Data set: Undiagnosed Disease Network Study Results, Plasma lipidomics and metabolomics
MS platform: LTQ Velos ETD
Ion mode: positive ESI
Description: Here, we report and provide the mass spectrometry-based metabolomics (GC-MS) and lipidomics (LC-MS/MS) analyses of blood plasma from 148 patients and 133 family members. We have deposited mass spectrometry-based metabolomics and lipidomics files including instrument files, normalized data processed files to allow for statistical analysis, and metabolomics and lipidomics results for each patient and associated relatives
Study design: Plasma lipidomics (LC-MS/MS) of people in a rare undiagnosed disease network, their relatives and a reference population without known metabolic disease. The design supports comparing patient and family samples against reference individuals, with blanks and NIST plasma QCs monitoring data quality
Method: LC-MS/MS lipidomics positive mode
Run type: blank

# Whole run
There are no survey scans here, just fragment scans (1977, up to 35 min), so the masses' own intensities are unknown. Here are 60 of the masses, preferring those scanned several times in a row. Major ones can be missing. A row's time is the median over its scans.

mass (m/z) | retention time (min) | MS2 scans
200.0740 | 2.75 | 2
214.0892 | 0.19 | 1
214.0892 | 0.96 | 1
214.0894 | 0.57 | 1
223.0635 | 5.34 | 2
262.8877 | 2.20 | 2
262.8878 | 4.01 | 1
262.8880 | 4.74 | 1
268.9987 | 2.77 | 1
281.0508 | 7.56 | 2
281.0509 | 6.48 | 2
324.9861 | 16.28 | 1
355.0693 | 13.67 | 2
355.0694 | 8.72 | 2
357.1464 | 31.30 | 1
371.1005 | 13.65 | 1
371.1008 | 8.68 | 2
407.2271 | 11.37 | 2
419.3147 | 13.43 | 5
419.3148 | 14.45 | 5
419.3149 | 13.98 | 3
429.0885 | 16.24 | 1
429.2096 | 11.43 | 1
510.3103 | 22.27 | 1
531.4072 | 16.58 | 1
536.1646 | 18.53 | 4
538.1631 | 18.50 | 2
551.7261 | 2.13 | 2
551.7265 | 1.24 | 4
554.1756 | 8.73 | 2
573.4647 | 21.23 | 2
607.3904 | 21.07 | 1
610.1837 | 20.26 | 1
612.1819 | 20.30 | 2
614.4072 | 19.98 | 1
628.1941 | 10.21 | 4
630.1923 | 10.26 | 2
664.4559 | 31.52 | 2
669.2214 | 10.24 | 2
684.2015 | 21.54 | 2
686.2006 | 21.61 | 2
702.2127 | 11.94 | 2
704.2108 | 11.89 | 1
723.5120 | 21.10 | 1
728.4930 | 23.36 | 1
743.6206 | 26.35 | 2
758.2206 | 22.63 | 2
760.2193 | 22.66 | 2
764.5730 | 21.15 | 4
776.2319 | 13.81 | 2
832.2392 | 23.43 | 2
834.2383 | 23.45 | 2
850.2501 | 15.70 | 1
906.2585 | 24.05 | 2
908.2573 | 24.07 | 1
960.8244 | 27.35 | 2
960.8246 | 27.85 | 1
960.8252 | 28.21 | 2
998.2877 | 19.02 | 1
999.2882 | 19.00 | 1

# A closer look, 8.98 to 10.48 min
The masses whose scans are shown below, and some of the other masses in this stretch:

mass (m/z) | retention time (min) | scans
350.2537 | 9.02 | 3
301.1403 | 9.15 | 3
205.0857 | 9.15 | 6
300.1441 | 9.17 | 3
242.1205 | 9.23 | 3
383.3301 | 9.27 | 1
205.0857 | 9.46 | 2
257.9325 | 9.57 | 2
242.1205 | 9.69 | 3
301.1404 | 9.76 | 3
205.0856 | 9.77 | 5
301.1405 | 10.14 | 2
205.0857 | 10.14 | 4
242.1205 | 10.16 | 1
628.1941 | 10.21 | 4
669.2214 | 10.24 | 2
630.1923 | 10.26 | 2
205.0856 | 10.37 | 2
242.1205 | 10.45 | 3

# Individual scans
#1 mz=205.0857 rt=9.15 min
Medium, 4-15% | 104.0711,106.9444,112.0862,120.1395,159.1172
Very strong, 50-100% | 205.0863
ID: Ion formula C12H13O3+; adduct and structure open. A better scan would help confirm this.

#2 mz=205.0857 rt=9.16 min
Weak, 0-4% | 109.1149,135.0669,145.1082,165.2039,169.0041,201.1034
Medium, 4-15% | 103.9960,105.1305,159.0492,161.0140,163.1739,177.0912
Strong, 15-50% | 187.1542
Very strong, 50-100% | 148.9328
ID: Ion formula C12H13O3+; adduct and structure open. A better scan would help confirm this. Much of the strong signal is not assigned to this ion.

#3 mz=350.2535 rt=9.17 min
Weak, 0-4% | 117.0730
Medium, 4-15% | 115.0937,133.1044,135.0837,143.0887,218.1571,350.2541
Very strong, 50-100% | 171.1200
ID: Ranked ion formulas (unconfirmed): C18H40NOS2+, score 0.13.

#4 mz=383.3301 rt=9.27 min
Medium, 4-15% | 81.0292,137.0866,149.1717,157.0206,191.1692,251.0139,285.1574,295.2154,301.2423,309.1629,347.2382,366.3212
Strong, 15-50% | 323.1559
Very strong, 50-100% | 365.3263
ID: Tentative composition C27H43O+.

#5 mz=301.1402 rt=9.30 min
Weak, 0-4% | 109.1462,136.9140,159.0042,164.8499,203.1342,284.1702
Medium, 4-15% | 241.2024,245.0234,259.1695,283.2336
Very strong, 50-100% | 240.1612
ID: Ion formula C16H22NaO4+; adduct and structure open. Another ion of the same compound would help confirm this.

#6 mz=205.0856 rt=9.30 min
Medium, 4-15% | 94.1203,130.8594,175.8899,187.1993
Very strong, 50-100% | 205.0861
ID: Tentative composition C12H13O3+. A better scan would help confirm this.

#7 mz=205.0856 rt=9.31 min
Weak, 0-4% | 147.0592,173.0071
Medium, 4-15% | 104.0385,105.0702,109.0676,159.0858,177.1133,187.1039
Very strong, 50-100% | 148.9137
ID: Tentative composition C12H13O3+. A better scan would help confirm this. Much of the strong signal is not assigned to this ion.

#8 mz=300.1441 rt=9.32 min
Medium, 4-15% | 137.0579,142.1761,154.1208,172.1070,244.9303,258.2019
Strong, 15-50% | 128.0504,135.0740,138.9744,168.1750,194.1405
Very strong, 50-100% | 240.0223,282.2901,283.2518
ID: Low-mass fragments fit 128.0504 C9H6N+.

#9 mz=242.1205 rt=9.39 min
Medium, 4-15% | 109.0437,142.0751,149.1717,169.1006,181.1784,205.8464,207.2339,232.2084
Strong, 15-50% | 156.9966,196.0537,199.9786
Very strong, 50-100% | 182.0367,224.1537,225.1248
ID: Tentative composition C12H20NO2S+. A better scan would help confirm this. Much of the strong signal is not assigned to this ion.

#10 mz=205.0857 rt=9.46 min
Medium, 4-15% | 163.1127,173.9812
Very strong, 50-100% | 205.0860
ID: Ion formula C12H13O3+; adduct and structure open. A better scan would help confirm this.

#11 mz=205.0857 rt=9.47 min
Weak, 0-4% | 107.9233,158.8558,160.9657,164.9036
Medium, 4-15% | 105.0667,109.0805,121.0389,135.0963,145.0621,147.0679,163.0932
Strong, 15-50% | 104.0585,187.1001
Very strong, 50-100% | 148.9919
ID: Tentative composition C12H13O3+. A better scan would help confirm this. Much of the strong signal is not assigned to this ion.

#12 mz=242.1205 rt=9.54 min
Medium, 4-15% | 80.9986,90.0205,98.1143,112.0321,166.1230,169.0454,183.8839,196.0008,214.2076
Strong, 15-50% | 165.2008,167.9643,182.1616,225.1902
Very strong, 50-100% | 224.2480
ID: Tentative composition C12H20NO2S+. A better scan would help confirm this. Much of the strong signal is not assigned to this ion.

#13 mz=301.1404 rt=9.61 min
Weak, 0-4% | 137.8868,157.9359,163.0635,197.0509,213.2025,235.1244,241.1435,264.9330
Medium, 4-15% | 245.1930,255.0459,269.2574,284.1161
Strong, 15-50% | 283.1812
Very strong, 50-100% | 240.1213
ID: Ion formula C16H22NaO4+; adduct and structure open. Another ion of the same compound would help confirm this.

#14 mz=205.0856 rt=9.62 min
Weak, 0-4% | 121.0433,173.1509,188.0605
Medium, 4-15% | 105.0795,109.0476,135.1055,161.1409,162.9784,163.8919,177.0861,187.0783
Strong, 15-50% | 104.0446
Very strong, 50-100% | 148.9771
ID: Tentative composition C12H13O3+. A better scan would help confirm this. Much of the strong signal is not assigned to this ion.

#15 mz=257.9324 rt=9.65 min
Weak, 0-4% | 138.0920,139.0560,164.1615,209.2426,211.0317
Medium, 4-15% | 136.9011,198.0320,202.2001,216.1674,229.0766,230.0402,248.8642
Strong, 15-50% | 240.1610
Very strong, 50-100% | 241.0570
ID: Reads as inorganic or metal-containing ion. A better scan would help confirm this. (p = 0.67)

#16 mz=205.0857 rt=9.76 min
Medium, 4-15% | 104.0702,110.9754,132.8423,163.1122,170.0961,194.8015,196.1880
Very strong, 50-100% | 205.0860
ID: Tentative composition C12H13O3+. A better scan would help confirm this.

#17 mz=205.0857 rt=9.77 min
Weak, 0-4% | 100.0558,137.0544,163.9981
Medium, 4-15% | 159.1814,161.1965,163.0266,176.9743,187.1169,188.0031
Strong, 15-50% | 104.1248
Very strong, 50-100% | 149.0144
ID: Tentative composition C12H13O3+. A better scan would help confirm this. Much of the strong signal is not assigned to this ion.

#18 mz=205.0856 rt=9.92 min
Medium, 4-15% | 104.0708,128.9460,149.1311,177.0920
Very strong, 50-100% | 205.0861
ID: Tentative composition C12H13O3+. A better scan would help confirm this.

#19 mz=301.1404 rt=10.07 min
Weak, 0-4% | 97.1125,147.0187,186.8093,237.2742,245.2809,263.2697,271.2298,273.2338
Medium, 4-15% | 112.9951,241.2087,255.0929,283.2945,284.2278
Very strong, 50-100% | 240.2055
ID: Tentative composition C16H22NaO4+. A better scan would help confirm this.

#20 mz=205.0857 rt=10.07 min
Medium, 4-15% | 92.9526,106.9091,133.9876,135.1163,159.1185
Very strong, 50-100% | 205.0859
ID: Tentative composition C12H13O3+. A better scan would help confirm this.

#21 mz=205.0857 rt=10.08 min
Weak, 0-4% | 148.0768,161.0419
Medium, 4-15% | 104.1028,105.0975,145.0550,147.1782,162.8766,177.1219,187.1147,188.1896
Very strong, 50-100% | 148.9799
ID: Tentative composition C12H13O3+. A better scan would help confirm this. Much of the strong signal is not assigned to this ion.

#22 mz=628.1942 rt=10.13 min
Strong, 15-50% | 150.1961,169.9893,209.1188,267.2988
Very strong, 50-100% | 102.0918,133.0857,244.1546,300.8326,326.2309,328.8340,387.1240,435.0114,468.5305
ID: Reads as siloxane background ion. A better scan would help confirm this. (p = 0.93)

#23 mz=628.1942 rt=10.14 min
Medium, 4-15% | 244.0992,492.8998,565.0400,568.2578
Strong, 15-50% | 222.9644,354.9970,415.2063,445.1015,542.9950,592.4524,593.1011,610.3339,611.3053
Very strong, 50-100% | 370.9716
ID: Reads as siloxane background ion. A better scan would help confirm this. (p = 0.93)

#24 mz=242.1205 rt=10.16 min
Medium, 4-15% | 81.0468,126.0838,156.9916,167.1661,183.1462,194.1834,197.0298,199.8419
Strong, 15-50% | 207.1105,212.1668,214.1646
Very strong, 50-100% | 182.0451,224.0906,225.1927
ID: Tentative composition C12H20NO2S+. A better scan would help confirm this. Much of the strong signal is not assigned to this ion.

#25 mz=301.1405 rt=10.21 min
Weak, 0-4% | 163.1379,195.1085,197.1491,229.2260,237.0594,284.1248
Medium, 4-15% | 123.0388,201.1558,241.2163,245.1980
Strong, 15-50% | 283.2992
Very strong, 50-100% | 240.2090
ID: Tentative composition C16H22NaO4+. A better scan would help confirm this.

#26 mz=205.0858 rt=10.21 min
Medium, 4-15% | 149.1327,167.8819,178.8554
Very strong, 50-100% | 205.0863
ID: Tentative composition C12H13O3+. A better scan would help confirm this.

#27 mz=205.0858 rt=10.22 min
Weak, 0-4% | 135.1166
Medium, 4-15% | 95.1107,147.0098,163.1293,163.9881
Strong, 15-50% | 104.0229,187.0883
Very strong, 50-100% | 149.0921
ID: Tentative composition C12H13O3+. A better scan would help confirm this. Much of the strong signal is not assigned to this ion.

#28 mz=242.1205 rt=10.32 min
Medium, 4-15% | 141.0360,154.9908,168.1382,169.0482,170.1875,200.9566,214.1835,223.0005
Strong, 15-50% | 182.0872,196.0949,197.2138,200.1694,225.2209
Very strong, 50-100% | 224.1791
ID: Tentative composition C12H20NO2S+. A better scan would help confirm this. Much of the strong signal is not assigned to this ion.

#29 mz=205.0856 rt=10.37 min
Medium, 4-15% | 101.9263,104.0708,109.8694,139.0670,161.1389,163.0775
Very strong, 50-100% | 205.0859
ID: Tentative composition C12H13O3+. A better scan would help confirm this.

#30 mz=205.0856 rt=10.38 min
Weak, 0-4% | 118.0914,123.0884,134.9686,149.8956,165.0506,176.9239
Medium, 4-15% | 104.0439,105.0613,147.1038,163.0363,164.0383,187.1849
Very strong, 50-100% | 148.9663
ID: Tentative composition C12H13O3+. A better scan would help confirm this. Much of the strong signal is not assigned to this ion.

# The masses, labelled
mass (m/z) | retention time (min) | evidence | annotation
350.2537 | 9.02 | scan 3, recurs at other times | not assigned (perhaps background, or a peak's tail)
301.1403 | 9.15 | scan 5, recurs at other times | probably C16H22NaO4+ (perhaps background, or a peak's tail)
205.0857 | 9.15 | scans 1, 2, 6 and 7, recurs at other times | probably C12H13O3+ (perhaps background, or a peak's tail)
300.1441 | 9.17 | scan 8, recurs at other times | not assigned (perhaps background, or a peak's tail)
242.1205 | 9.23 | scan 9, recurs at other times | tentatively C12H20NO2S+ (the spectrum may be mixed) (perhaps background, or a peak's tail)
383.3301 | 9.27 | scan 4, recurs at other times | tentatively C27H43O+ (perhaps background, or a peak's tail)
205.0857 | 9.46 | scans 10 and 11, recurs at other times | probably C12H13O3+ (perhaps background, or a peak's tail)
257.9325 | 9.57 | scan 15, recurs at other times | probably an inorganic or metal-containing ion (perhaps background, or a peak's tail)
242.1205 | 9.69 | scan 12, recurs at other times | tentatively C12H20NO2S+ (the spectrum may be mixed) (perhaps background, or a peak's tail)
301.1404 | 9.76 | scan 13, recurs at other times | probably C16H22NaO4+ (perhaps background, or a peak's tail)
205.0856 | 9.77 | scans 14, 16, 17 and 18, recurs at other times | tentatively C12H13O3+ (the spectrum may be mixed) (perhaps background, or a peak's tail)
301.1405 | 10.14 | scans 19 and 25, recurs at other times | tentatively C16H22NaO4+ (perhaps background, or a peak's tail)
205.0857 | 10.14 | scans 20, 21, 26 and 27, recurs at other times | tentatively C12H13O3+ (perhaps background, or a peak's tail)
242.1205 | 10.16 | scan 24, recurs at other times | tentatively C12H20NO2S+ (the spectrum may be mixed) (perhaps background, or a peak's tail)
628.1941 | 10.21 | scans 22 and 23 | probably a siloxane background ion
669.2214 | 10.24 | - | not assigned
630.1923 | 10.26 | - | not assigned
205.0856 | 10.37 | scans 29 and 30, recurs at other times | tentatively C12H13O3+ (perhaps background, or a peak's tail)
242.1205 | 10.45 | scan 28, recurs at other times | tentatively C12H20NO2S+ (the spectrum may be mixed) (perhaps background, or a peak's tail)